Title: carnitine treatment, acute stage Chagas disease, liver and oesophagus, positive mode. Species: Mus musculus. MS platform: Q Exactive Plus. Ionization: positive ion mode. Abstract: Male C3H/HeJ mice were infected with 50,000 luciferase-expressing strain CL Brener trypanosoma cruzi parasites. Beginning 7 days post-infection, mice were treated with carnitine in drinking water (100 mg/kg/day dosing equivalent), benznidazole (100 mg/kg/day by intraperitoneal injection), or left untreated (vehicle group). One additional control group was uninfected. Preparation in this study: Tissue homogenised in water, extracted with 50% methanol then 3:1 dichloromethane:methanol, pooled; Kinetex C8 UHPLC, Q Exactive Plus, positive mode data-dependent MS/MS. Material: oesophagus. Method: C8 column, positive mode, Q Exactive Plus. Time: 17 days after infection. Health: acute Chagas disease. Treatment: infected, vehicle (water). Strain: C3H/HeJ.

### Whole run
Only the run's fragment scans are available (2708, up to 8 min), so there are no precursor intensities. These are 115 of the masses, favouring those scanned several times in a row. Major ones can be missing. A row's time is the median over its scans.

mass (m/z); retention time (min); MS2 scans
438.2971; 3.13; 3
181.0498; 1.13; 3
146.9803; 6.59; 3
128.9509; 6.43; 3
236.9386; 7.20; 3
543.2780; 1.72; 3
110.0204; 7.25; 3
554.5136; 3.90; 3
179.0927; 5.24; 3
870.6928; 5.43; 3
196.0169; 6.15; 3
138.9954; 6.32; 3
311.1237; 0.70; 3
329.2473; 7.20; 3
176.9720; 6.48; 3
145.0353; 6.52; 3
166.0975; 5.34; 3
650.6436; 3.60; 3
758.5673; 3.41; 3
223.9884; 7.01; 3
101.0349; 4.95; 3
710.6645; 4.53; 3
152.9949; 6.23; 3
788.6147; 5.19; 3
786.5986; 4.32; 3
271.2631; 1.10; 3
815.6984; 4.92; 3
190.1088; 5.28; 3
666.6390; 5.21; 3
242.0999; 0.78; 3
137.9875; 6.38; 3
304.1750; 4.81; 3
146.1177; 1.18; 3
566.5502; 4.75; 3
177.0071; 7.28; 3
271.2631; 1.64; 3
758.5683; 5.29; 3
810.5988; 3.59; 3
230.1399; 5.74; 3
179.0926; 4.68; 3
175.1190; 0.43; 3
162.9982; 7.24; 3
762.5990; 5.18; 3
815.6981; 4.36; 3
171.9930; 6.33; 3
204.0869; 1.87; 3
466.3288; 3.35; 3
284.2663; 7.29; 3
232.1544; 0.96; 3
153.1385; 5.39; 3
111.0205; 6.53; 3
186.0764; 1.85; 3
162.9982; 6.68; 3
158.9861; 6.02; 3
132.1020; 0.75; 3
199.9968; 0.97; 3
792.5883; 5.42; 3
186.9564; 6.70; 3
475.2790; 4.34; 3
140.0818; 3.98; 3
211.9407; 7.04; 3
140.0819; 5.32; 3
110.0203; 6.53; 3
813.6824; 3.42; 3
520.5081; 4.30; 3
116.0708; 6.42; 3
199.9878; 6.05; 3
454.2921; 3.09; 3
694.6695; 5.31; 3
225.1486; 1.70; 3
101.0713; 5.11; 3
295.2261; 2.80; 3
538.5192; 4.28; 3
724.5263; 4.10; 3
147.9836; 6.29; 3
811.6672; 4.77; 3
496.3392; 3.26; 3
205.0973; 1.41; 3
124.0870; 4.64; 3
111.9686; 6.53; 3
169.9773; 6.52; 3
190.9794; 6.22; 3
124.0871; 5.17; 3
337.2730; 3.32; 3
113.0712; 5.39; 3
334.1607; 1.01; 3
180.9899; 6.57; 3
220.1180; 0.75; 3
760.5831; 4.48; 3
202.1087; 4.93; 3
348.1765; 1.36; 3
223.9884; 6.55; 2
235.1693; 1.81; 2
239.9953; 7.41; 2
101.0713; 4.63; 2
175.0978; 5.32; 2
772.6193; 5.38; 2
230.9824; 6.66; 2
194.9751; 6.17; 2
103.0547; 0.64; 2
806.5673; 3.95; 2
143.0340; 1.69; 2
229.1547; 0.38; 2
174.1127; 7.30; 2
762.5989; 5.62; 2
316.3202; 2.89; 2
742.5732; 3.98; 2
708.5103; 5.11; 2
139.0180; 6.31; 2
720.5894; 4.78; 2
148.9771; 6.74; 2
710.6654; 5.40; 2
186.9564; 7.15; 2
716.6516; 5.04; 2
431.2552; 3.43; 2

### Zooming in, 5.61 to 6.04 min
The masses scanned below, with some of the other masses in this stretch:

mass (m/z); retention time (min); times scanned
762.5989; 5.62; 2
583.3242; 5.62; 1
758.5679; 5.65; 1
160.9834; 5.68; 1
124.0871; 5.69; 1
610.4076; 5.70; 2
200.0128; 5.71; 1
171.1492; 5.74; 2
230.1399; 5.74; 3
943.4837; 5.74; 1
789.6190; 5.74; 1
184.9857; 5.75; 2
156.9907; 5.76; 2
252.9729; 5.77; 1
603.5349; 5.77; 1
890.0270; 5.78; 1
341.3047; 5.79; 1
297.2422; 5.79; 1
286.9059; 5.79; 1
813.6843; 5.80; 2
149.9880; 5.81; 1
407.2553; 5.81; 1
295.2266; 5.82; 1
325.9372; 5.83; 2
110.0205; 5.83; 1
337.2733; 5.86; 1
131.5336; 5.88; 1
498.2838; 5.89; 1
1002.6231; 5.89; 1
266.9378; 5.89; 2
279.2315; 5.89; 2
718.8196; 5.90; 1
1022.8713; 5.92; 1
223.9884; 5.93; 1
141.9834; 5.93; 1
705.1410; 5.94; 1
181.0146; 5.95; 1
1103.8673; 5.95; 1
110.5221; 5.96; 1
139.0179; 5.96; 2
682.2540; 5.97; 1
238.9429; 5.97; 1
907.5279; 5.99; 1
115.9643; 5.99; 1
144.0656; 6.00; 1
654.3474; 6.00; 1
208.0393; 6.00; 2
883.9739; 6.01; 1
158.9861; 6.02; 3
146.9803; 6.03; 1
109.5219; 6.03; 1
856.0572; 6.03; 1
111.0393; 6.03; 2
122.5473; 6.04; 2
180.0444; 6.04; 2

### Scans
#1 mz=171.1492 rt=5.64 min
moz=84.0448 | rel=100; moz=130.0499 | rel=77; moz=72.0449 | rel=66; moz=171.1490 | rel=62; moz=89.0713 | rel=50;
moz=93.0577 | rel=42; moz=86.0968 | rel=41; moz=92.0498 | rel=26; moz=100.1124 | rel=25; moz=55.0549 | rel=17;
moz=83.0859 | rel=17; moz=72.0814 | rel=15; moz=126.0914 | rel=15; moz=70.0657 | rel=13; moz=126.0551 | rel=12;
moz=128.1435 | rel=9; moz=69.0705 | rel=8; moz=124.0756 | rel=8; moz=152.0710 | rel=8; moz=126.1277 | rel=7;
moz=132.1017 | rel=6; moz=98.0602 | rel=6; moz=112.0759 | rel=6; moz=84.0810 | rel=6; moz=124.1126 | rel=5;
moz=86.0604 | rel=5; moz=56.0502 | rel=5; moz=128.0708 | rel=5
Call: Tentative composition C9H19N2O+. Confidence 0.57.
Peaks: 55.0549 C4H7+ (loss of C5H12N2O) | 56.0502 C3H6N+ (loss of C6H13NO) | 69.0705 C5H9+ (loss of C4H10N2O) | 70.0657 C4H8N+ (loss of C5H11NO) | 72.0449 C3H6NO+ (loss of C6H13N) | 72.0814 C4H10N+ (loss of C5H9NO) | 83.0859 C6H11+ (loss of C3H8N2O) | 84.0448 C4H6NO+ (loss of C5H13N) | 84.0810 C5H10N+ (loss of C4H9NO) | 86.0604 C4H8NO+ (loss of C5H11N) | 86.0968 C5H12N+ (loss of C4H7NO) | 89.0713 C3H9N2O+ (loss of C6H10) | 92.0498 C6H6N+ | 93.0577 C6H7N+• | 98.0602 C5H8NO+ (loss of C4H11N) | 100.1124 C6H14N+ (loss of C3H5NO) | 112.0759 C6H10NO+ (loss of C3H9N) | 124.1126 C8H14N+ (loss of CH5NO) | 126.0914 C7H12NO+ (loss of C2H7N) | 126.1277 C8H16N+ (loss of CH3NO) | 128.1435 C8H18N+ (loss of HNCO) | 171.1490 C9H19N2O+ (precursor)

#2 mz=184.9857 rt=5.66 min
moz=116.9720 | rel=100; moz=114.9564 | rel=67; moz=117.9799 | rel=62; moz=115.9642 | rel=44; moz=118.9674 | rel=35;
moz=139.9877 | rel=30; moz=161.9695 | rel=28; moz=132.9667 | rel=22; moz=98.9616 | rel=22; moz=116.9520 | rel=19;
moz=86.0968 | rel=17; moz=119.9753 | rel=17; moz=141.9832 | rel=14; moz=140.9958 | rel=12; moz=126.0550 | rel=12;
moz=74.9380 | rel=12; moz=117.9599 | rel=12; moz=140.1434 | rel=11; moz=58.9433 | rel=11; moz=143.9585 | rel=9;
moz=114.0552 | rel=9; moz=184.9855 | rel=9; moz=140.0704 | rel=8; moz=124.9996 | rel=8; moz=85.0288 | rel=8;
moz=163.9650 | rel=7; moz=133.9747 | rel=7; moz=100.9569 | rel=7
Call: Likely inorganic or metal-containing ion. Confidence 0.80.

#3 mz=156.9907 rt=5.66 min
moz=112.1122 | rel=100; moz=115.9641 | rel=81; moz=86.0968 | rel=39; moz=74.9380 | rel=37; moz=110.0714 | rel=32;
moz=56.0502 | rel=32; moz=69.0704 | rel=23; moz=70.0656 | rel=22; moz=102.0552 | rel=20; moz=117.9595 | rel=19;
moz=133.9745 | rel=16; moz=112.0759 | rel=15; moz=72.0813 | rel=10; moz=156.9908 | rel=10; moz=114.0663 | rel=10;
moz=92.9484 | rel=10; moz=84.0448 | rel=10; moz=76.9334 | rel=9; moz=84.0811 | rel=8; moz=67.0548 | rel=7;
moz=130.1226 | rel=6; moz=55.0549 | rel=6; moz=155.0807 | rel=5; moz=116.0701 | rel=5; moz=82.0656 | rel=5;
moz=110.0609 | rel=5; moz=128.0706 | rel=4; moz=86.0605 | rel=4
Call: Likely inorganic or metal-containing ion. This scan alone may not settle the call. Confidence 0.78.

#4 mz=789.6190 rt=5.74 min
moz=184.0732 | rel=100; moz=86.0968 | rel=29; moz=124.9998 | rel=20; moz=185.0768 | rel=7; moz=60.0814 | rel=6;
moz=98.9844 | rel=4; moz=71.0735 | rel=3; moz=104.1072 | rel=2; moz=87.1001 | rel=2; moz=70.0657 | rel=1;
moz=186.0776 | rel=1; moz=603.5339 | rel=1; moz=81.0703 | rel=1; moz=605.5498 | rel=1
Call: Tentatively the lipid PC 36:1 (C44H86NO8P, [M+H]+). What was isolated is the M+1 isotope of that ion. Confidence 0.61.

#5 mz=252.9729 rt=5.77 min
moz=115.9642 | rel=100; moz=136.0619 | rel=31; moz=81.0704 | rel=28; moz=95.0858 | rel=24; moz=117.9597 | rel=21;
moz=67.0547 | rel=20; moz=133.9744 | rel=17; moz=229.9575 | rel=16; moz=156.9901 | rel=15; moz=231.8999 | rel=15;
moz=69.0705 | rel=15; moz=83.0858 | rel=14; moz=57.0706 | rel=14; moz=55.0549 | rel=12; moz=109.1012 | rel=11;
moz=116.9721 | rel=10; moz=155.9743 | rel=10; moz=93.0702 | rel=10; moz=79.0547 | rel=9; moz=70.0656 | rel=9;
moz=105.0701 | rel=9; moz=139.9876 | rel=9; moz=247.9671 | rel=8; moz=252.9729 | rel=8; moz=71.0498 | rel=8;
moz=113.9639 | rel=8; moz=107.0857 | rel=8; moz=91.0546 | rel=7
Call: No formula scored well. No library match.

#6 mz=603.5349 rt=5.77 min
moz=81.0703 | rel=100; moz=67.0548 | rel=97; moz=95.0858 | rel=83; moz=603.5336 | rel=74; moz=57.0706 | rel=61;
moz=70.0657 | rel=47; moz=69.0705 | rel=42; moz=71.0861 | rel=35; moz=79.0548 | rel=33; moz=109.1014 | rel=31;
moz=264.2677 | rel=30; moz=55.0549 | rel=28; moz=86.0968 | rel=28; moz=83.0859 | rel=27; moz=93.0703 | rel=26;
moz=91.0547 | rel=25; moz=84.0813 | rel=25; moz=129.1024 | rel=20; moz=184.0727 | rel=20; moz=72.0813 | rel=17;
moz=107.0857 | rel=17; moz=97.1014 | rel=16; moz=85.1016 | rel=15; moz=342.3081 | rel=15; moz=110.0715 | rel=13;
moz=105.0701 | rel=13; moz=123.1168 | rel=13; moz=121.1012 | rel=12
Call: Low-mass fragments fit 129.1024 C6H13N2O+, 123.1168 C9H15+, 121.1012 C9H13+, 110.0715 C5H8N3+, 109.1014 C8H13+, 107.0857 C8H11+, 105.0701 C8H9+, 97.1014 C7H13+, 95.0858 C7H11+, 93.0703 C7H9+, 91.0547 C7H7+, 86.0968 C5H12N+, 85.1016 C6H13+, 84.0813 C5H10N+, 83.0859 C6H11+, 81.0703 C6H9+, 79.0548 C6H7+, 72.0813 C4H10N+, 71.0861 C5H11+, 70.0657 C4H8N+, 69.0705 C5H9+, 67.0548 C5H7+, 57.0706 C4H9+, 55.0549 C4H7+. Often a marker: 91.0547 (benzyl or tropylium), 84.0813 (lysine or pipecolate immonium), 70.0657 (proline immonium); isomers are possible. No formula scored well. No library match.

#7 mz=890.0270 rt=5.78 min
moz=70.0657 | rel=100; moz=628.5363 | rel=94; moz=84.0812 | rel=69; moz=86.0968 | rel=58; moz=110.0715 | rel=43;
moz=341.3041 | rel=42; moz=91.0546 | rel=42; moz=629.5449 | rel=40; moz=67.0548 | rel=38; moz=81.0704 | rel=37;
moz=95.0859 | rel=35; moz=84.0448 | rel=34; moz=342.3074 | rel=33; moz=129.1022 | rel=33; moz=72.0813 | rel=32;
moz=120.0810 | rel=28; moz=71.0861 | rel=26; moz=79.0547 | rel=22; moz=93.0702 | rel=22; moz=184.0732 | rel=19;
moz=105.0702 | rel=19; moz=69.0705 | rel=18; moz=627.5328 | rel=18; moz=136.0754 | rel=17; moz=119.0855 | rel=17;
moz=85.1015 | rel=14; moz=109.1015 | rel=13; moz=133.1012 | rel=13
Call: Low-mass fragments fit 133.1012 C10H13+, 120.0810 C8H10N+, 119.0855 C9H11+, 110.0715 C5H8N3+, 109.1015 C8H13+, 105.0702 C8H9+, 95.0859 C7H11+, 93.0702 C7H9+, 91.0546 C7H7+, 86.0968 C5H12N+, 85.1015 C6H13+, 84.0812 C5H10N+, 84.0448 C4H6NO+, 81.0704 C6H9+, 79.0547 C6H7+, 72.0813 C4H10N+, 71.0861 C5H11+, 70.0657 C4H8N+, 69.0705 C5H9+, 67.0548 C5H7+. Often a marker: 120.0810 (phenylalanine immonium), 110.0715 (histidine immonium), 91.0546 (benzyl or tropylium); isomers are possible. No formula scored well. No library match.

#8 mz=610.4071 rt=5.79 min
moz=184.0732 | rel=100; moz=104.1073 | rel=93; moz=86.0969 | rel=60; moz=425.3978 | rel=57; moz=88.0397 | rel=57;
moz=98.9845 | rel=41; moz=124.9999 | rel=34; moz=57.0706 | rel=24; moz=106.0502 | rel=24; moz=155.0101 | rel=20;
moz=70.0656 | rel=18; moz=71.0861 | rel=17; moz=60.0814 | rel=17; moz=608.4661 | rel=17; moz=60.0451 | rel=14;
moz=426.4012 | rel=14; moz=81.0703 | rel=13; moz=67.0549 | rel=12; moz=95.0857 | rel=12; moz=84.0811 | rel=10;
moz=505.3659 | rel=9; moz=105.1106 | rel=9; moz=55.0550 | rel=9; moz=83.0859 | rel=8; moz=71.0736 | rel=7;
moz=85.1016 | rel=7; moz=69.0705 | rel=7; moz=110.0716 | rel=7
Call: Tentatively the lipid LPS 24:0 (C30H60NO9P, [M+H]+). Confidence 0.58.
Peaks: 55.0550 C4H7+ | 57.0706 C4H9+ | 60.0451 C2H6NO+ | 60.0814 C3H10N+ | 67.0549 C5H7+ | 69.0705 C5H9+ | 70.0656 C4H8N+ | 71.0861 C5H11+ | 81.0703 C6H9+ | 83.0859 C6H11+ | 84.0811 C5H10N+ | 85.1016 C6H13+ | 86.0969 C5H12N+ | 88.0397 C3H6NO2+ | 95.0857 C7H11+ | 98.9845 H4O4P+ | 104.1073 C5H14NO+ | 106.0502 C3H8NO3+ | 124.9999 C2H6O4P+ | 155.0101 C3H8O5P+ | 184.0732 C5H15NO4P+ | 425.3978 C27H53O3+ (loss of C3H8NO6P) | 505.3659 C27H54O6P+ (loss of C3H7NO3)

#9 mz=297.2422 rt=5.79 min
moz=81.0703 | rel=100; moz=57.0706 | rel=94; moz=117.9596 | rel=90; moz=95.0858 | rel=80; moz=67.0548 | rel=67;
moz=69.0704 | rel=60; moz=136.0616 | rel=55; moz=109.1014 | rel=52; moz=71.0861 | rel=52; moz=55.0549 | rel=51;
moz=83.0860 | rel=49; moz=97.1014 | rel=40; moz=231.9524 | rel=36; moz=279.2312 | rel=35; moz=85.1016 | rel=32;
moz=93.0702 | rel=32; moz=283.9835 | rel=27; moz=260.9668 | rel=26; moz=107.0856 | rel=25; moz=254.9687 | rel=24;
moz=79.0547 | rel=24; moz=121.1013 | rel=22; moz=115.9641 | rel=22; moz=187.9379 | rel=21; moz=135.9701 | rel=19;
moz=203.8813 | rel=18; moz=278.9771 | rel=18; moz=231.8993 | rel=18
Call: The ion is C18H33O3+. Confidence 1.00.
Peaks: 55.0549 C4H7+ | 57.0706 C4H9+ | 67.0548 C5H7+ | 69.0704 C5H9+ | 71.0861 C5H11+ | 79.0547 C6H7+ | 81.0703 C6H9+ | 83.0860 C6H11+ | 85.1016 C6H13+ | 93.0702 C7H9+ | 95.0858 C7H11+ | 97.1014 C7H13+ | 107.0856 C8H11+ (loss of C10H22O3) | 109.1014 C8H13+ (loss of C10H20O3) | 121.1013 C9H13+ (loss of C9H20O3) | 279.2312 C18H31O2+ (loss of H2O)

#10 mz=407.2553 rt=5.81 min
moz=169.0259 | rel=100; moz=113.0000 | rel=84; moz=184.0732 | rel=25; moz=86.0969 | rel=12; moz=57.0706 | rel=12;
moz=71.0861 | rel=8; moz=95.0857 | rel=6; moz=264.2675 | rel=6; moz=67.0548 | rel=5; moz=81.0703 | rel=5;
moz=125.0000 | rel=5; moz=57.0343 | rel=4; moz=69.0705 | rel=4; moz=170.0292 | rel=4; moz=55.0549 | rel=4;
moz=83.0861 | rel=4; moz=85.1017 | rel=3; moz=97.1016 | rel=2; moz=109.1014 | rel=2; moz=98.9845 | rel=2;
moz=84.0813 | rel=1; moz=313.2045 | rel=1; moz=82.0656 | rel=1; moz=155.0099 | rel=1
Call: Low-mass fragments fit 95.0857 C7H11+, 86.0969 C5H12N+, 71.0861 C5H11+, 67.0548 C5H7+, 57.0706 C4H9+. No formula scored well. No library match.

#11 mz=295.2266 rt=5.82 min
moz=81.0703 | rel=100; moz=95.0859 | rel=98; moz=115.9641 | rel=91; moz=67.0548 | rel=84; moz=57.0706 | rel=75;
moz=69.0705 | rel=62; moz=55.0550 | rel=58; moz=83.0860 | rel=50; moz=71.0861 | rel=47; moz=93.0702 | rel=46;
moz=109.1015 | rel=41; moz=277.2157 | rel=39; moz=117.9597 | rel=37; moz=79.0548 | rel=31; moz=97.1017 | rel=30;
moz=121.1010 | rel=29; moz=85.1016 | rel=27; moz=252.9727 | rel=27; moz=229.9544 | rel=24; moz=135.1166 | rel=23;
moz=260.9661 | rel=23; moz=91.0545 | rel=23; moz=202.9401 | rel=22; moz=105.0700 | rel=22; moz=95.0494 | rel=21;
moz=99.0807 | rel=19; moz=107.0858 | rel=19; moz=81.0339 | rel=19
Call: The ion is C18H31O3+. Confidence 1.00.
Peaks: 55.0550 C4H7+ | 57.0706 C4H9+ | 67.0548 C5H7+ | 69.0705 C5H9+ | 71.0861 C5H11+ | 79.0548 C6H7+ | 81.0339 C5H5O+ | 81.0703 C6H9+ | 83.0860 C6H11+ | 85.1016 C6H13+ | 91.0545 C7H7+ | 93.0702 C7H9+ | 95.0494 C6H7O+ | 95.0859 C7H11+ | 97.1017 C7H13+ (loss of C11H18O3) | 99.0807 C6H11O+ (loss of C12H20O2) | 105.0700 C8H9+ (loss of C10H22O3) | 107.0858 C8H11+ (loss of C10H20O3) | 109.1015 C8H13+ (loss of C10H18O3) | 121.1010 C9H13+ (loss of C9H18O3) | 135.1166 C10H15+ (loss of C8H16O3) | 277.2157 C18H29O2+ (loss of H2O)

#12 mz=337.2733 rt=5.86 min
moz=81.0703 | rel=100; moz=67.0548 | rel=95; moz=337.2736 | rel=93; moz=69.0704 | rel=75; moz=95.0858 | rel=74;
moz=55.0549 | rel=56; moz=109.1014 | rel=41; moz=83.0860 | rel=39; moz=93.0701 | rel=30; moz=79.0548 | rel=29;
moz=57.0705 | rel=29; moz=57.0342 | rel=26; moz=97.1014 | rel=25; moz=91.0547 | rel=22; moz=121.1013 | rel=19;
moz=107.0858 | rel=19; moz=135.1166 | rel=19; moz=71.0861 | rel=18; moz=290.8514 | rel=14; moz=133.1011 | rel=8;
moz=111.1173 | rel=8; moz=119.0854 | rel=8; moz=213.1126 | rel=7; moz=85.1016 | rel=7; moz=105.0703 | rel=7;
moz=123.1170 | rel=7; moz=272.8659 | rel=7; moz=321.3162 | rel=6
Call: The ion is C21H37O3+. Confidence 1.00.
Peaks: 55.0549 C4H7+ | 57.0342 C3H5O+ | 57.0705 C4H9+ | 67.0548 C5H7+ | 69.0704 C5H9+ | 71.0861 C5H11+ | 79.0548 C6H7+ | 81.0703 C6H9+ | 83.0860 C6H11+ | 85.1016 C6H13+ | 91.0547 C7H7+ | 93.0701 C7H9+ | 95.0858 C7H11+ | 97.1014 C7H13+ | 105.0703 C8H9+ | 107.0858 C8H11+ | 109.1014 C8H13+ | 111.1173 C8H15+ | 119.0854 C9H11+ | 121.1013 C9H13+ | 123.1170 C9H15+ | 133.1011 C10H13+ | 135.1166 C10H15+ | 337.2736 C21H37O3+ (precursor)

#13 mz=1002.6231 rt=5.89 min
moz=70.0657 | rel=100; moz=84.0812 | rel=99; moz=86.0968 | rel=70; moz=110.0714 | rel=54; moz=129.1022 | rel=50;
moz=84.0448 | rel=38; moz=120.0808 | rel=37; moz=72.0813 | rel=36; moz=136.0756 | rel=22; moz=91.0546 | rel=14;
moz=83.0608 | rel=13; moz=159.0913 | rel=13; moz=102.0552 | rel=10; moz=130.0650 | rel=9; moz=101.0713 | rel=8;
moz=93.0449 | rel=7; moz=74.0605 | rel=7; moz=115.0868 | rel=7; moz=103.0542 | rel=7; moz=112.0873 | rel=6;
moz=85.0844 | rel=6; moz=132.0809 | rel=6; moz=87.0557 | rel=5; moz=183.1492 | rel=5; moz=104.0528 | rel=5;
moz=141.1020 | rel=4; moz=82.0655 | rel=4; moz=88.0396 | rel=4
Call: Low-mass fragments fit 159.0913 C10H11N2+, 132.0809 C9H10N+, 130.0650 C9H8N+, 120.0808 C8H10N+, 115.0868 C5H11N2O+, 112.0873 C5H10N3+, 110.0714 C5H8N3+, 103.0542 C8H7+, 102.0552 C4H8NO2+, 101.0713 C4H9N2O+, 93.0449 C5H5N2+, 91.0546 C7H7+, 87.0557 C3H7N2O+, 86.0968 C5H12N+, 84.0812 C5H10N+, 84.0448 C4H6NO+, 83.0608 C4H7N2+, 74.0605 C3H8NO+, 72.0813 C4H10N+, 70.0657 C4H8N+. Often a marker: 120.0808 (phenylalanine immonium), 110.0714 (histidine immonium), 86.0968 (leucine or isoleucine immonium); isomers are possible. No formula scored well. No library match.

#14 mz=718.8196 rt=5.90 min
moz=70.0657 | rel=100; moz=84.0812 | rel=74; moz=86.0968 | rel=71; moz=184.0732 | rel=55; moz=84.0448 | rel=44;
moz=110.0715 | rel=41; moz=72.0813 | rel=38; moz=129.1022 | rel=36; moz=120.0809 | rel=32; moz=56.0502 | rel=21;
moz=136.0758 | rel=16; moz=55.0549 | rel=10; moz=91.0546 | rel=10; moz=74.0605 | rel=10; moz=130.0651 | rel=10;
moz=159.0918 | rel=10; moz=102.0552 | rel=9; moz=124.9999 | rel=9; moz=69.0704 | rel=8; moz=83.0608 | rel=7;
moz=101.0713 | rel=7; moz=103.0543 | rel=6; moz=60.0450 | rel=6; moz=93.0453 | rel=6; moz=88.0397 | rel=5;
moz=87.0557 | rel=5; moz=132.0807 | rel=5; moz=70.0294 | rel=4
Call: Low-mass fragments fit 159.0918 C10H11N2+, 130.0651 C9H8N+, 120.0809 C8H10N+, 110.0715 C5H8N3+, 103.0543 C8H7+, 102.0552 C4H8NO2+, 101.0713 C4H9N2O+, 93.0453 C5H5N2+, 91.0546 C7H7+, 86.0968 C5H12N+, 84.0812 C5H10N+, 84.0448 C4H6NO+, 83.0608 C4H7N2+, 74.0605 C3H8NO+, 72.0813 C4H10N+, 70.0657 C4H8N+, 69.0704 C5H9+, 60.0450 C2H6NO+, 56.0502 C3H6N+, 55.0549 C4H7+. Often a marker: 120.0809 (phenylalanine immonium), 110.0715 (histidine immonium), 84.0812 (lysine or pipecolate immonium); isomers are possible. No formula scored well. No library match.

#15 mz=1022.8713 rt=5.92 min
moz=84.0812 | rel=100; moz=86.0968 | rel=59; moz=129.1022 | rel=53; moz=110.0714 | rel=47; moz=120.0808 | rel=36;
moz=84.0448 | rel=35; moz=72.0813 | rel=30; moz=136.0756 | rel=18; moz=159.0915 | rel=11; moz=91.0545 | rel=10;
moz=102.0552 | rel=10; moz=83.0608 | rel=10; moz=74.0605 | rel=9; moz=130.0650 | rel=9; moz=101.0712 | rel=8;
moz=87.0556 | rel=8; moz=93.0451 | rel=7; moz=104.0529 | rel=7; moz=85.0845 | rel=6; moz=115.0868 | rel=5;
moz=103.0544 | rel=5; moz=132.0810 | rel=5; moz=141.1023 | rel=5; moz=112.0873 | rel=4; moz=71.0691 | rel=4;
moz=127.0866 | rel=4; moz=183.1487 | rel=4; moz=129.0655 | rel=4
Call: Low-mass fragments fit 159.0915 C10H11N2+, 130.0650 C9H8N+, 120.0808 C8H10N+, 115.0868 C5H11N2O+, 110.0714 C5H8N3+, 103.0544 C8H7+, 102.0552 C4H8NO2+, 101.0712 C4H9N2O+, 93.0451 C5H5N2+, 91.0545 C7H7+, 87.0556 C3H7N2O+, 86.0968 C5H12N+, 84.0812 C5H10N+, 84.0448 C4H6NO+, 83.0608 C4H7N2+, 74.0605 C3H8NO+, 72.0813 C4H10N+. Often a marker: 120.0808 (phenylalanine immonium), 110.0714 (histidine immonium), 86.0968 (leucine or isoleucine immonium); isomers are possible. No formula scored well. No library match.

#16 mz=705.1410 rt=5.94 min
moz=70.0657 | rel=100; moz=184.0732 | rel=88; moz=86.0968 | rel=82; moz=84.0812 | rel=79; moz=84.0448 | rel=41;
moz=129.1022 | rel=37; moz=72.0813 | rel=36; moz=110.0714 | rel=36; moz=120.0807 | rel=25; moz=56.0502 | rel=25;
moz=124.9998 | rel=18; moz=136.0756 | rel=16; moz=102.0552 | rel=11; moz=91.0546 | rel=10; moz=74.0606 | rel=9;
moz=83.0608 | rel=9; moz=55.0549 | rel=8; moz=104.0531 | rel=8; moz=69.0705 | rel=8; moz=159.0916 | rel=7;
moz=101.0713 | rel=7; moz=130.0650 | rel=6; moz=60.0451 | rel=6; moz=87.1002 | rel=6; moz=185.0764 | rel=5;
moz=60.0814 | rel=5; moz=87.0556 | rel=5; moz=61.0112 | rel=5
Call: Low-mass fragments fit 159.0916 C10H11N2+, 130.0650 C9H8N+, 120.0807 C8H10N+, 110.0714 C5H8N3+, 102.0552 C4H8NO2+, 101.0713 C4H9N2O+, 91.0546 C7H7+, 86.0968 C5H12N+, 84.0812 C5H10N+, 84.0448 C4H6NO+, 83.0608 C4H7N2+, 74.0606 C3H8NO+, 72.0813 C4H10N+, 70.0657 C4H8N+, 69.0705 C5H9+, 60.0451 C2H6NO+, 56.0502 C3H6N+, 55.0549 C4H7+. Often a marker: 120.0807 (phenylalanine immonium), 110.0714 (histidine immonium), 84.0812 (lysine or pipecolate immonium); isomers are possible. No formula scored well. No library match.

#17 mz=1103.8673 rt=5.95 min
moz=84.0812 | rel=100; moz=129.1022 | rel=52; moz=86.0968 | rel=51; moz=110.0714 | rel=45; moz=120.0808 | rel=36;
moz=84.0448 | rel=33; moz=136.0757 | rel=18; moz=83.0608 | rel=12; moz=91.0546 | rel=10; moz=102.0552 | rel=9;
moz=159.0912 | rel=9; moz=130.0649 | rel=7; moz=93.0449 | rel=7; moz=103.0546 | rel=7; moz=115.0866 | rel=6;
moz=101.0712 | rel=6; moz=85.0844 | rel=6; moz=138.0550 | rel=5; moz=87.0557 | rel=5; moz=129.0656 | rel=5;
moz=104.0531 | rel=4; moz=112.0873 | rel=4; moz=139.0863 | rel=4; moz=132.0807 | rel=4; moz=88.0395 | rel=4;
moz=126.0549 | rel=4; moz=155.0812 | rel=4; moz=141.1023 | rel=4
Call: Low-mass fragments fit 159.0912 C10H11N2+, 130.0649 C9H8N+, 120.0808 C8H10N+, 115.0866 C5H11N2O+, 110.0714 C5H8N3+, 103.0546 C8H7+, 102.0552 C4H8NO2+, 101.0712 C4H9N2O+, 93.0449 C5H5N2+, 91.0546 C7H7+, 86.0968 C5H12N+, 84.0812 C5H10N+, 84.0448 C4H6NO+, 83.0608 C4H7N2+. Often a marker: 120.0808 (phenylalanine immonium), 110.0714 (histidine immonium), 86.0968 (leucine or isoleucine immonium); isomers are possible. No formula scored well. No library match.

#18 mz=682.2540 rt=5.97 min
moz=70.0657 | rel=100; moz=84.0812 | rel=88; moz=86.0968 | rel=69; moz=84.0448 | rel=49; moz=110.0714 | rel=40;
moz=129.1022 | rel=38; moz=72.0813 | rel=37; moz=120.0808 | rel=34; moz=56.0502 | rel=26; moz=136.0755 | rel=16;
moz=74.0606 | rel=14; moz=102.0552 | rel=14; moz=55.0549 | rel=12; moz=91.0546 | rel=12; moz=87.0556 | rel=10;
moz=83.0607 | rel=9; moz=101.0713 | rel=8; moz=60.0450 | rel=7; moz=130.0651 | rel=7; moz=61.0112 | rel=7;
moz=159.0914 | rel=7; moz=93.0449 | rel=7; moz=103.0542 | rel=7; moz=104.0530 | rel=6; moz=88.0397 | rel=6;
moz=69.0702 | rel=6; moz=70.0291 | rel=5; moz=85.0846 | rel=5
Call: Low-mass fragments fit 159.0914 C10H11N2+, 130.0651 C9H8N+, 120.0808 C8H10N+, 110.0714 C5H8N3+, 103.0542 C8H7+, 102.0552 C4H8NO2+, 101.0713 C4H9N2O+, 93.0449 C5H5N2+, 91.0546 C7H7+, 88.0397 C3H6NO2+, 87.0556 C3H7N2O+, 86.0968 C5H12N+, 84.0812 C5H10N+, 84.0448 C4H6NO+, 83.0607 C4H7N2+, 74.0606 C3H8NO+, 72.0813 C4H10N+, 70.0657 C4H8N+, 70.0291 C3H4NO+, 69.0702 C5H9+, 60.0450 C2H6NO+, 56.0502 C3H6N+, 55.0549 C4H7+. Often a marker: 120.0808 (phenylalanine immonium), 110.0714 (histidine immonium), 86.0968 (leucine or isoleucine immonium); isomers are possible. No formula scored well. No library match.

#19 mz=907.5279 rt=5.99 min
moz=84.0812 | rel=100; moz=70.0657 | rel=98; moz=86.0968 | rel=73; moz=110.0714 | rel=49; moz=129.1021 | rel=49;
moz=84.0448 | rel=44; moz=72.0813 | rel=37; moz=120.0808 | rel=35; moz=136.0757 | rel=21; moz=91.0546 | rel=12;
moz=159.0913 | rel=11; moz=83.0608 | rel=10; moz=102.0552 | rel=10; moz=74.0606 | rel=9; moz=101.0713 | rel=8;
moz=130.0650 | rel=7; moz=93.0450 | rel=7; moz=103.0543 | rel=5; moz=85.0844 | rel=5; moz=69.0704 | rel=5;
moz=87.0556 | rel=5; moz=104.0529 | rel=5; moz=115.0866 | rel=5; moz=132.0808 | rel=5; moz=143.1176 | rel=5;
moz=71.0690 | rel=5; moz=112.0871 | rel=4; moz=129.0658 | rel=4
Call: Low-mass fragments fit 159.0913 C10H11N2+, 130.0650 C9H8N+, 120.0808 C8H10N+, 110.0714 C5H8N3+, 103.0543 C8H7+, 102.0552 C4H8NO2+, 101.0713 C4H9N2O+, 93.0450 C5H5N2+, 91.0546 C7H7+, 86.0968 C5H12N+, 84.0812 C5H10N+, 84.0448 C4H6NO+, 83.0608 C4H7N2+, 74.0606 C3H8NO+, 72.0813 C4H10N+, 70.0657 C4H8N+. Often a marker: 120.0808 (phenylalanine immonium), 110.0714 (histidine immonium), 86.0968 (leucine or isoleucine immonium); isomers are possible. No formula scored well. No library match.

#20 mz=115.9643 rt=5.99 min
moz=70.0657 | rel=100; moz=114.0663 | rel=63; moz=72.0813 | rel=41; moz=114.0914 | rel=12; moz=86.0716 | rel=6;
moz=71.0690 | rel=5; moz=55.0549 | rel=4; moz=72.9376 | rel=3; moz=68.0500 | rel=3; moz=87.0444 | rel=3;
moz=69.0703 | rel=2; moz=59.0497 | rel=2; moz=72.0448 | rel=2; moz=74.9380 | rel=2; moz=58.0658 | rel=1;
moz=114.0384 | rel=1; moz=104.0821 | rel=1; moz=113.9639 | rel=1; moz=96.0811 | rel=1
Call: No formula scored well. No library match.

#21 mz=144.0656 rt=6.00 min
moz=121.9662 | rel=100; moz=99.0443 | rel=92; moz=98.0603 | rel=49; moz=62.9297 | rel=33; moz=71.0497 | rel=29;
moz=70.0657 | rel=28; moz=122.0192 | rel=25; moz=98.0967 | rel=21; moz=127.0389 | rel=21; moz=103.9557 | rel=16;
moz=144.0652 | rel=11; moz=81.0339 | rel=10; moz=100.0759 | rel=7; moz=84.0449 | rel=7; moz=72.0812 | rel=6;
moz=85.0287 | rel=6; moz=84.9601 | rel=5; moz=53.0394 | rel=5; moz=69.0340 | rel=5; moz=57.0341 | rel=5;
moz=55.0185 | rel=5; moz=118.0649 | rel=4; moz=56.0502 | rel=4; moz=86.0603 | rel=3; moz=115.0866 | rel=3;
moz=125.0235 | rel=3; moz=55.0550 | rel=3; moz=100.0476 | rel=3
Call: The ion is C6H10NO3+. Confidence 0.99.
Peaks: 53.0394 C4H5+ (loss of C2H5NO3) | 55.0185 C3H3O+ (loss of C3H7NO2) | 57.0341 C3H5O+ (loss of C3H5NO2) | 69.0340 C4H5O+ (loss of C2H5NO2) | 71.0497 C4H7O+ (loss of C2H3NO2) | 81.0339 C5H5O+ (loss of CH5NO2) | 85.0287 C4H5O2+ (loss of C2H5NO) | 99.0443 C5H7O2+ (loss of CH3NO) | 127.0389 C6H7O3+ (loss of NH3) | 144.0652 C6H10NO3+ (precursor)

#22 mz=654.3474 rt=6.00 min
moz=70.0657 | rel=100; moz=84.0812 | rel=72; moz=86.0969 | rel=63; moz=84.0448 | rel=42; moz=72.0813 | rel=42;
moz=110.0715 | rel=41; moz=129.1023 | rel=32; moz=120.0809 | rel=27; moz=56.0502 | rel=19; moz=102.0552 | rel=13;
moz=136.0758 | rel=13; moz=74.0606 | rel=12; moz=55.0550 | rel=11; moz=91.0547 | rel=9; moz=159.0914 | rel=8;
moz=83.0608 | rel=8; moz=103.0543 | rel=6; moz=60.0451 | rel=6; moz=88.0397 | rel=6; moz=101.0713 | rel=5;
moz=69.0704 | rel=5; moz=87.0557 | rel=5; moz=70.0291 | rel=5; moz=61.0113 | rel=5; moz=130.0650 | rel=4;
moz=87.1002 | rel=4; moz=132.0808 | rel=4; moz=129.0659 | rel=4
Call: Low-mass fragments fit 159.0914 C10H11N2+, 120.0809 C8H10N+, 110.0715 C5H8N3+, 103.0543 C8H7+, 102.0552 C4H8NO2+, 101.0713 C4H9N2O+, 91.0547 C7H7+, 88.0397 C3H6NO2+, 86.0969 C5H12N+, 84.0812 C5H10N+, 84.0448 C4H6NO+, 83.0608 C4H7N2+, 74.0606 C3H8NO+, 72.0813 C4H10N+, 70.0657 C4H8N+, 69.0704 C5H9+, 60.0451 C2H6NO+, 56.0502 C3H6N+, 55.0550 C4H7+. Often a marker: 120.0809 (phenylalanine immonium), 110.0715 (histidine immonium), 86.0969 (leucine or isoleucine immonium); isomers are possible. No formula scored well. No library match.

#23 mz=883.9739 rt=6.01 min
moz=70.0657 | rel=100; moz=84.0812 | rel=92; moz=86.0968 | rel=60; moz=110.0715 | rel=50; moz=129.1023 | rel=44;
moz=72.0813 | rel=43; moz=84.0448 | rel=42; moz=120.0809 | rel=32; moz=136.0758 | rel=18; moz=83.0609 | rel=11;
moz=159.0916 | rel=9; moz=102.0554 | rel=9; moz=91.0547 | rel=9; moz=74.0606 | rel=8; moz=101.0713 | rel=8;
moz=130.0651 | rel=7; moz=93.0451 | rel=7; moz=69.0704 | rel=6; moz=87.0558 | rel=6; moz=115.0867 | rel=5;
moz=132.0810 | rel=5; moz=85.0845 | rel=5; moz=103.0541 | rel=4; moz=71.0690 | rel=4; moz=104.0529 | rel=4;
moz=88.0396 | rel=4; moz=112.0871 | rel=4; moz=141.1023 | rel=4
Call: Low-mass fragments fit 159.0916 C10H11N2+, 136.0758 C8H10NO+, 132.0810 C9H10N+, 130.0651 C9H8N+, 120.0809 C8H10N+, 115.0867 C5H11N2O+, 110.0715 C5H8N3+, 102.0554 C4H8NO2+, 101.0713 C4H9N2O+, 93.0451 C5H5N2+, 91.0547 C7H7+, 87.0558 C3H7N2O+, 86.0968 C5H12N+, 84.0812 C5H10N+, 84.0448 C4H6NO+, 83.0609 C4H7N2+, 74.0606 C3H8NO+, 72.0813 C4H10N+, 70.0657 C4H8N+, 69.0704 C5H9+. Often a marker: 136.0758 (tyrosine immonium), 120.0809 (phenylalanine immonium), 110.0715 (histidine immonium); isomers are possible. No formula scored well. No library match.

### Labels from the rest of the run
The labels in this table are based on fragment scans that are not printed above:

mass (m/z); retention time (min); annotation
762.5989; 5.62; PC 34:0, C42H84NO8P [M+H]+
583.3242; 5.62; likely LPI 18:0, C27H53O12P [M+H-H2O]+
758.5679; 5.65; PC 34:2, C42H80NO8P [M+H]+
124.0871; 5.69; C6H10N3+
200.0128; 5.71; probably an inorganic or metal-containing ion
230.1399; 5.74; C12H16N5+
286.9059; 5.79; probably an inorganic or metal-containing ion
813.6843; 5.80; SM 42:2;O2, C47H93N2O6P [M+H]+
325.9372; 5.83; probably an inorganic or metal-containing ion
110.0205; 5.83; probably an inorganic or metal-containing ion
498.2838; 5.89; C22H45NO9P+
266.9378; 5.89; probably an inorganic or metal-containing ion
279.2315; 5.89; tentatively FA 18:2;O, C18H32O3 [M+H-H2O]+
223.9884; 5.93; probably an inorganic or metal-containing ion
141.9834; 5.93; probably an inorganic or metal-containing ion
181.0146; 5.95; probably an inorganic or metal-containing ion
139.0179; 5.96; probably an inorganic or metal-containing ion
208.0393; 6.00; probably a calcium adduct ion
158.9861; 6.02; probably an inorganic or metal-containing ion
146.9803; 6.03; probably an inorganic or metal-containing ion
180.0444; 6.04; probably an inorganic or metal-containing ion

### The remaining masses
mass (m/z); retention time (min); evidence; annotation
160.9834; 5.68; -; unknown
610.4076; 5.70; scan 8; tentatively LPS 24:0, C30H60NO9P [M+H]+
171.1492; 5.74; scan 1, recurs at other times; tentatively C9H19N2O+ (perhaps background, or a peak's tail)
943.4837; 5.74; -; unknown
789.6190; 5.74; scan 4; perhaps an isotope peak of C44H87NO8P+
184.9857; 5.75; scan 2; probably an inorganic or metal-containing ion
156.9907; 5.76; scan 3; probably an inorganic or metal-containing ion
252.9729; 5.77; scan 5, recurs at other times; unknown (perhaps background, or a peak's tail)
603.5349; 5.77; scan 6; unknown
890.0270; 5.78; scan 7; unknown
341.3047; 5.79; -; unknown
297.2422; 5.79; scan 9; C18H33O3+
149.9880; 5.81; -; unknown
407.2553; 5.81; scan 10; unknown
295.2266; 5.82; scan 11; C18H31O3+
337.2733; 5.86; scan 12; C21H37O3+
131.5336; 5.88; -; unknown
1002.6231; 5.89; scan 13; unknown
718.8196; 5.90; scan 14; unknown
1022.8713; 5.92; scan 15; unknown
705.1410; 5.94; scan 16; unknown
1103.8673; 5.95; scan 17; unknown
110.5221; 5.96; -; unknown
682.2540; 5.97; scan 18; unknown
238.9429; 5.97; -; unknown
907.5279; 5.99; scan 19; unknown
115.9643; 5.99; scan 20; unknown
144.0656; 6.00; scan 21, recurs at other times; C6H10NO3+ (perhaps background, or a peak's tail)
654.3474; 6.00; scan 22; unknown
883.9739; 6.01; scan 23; unknown
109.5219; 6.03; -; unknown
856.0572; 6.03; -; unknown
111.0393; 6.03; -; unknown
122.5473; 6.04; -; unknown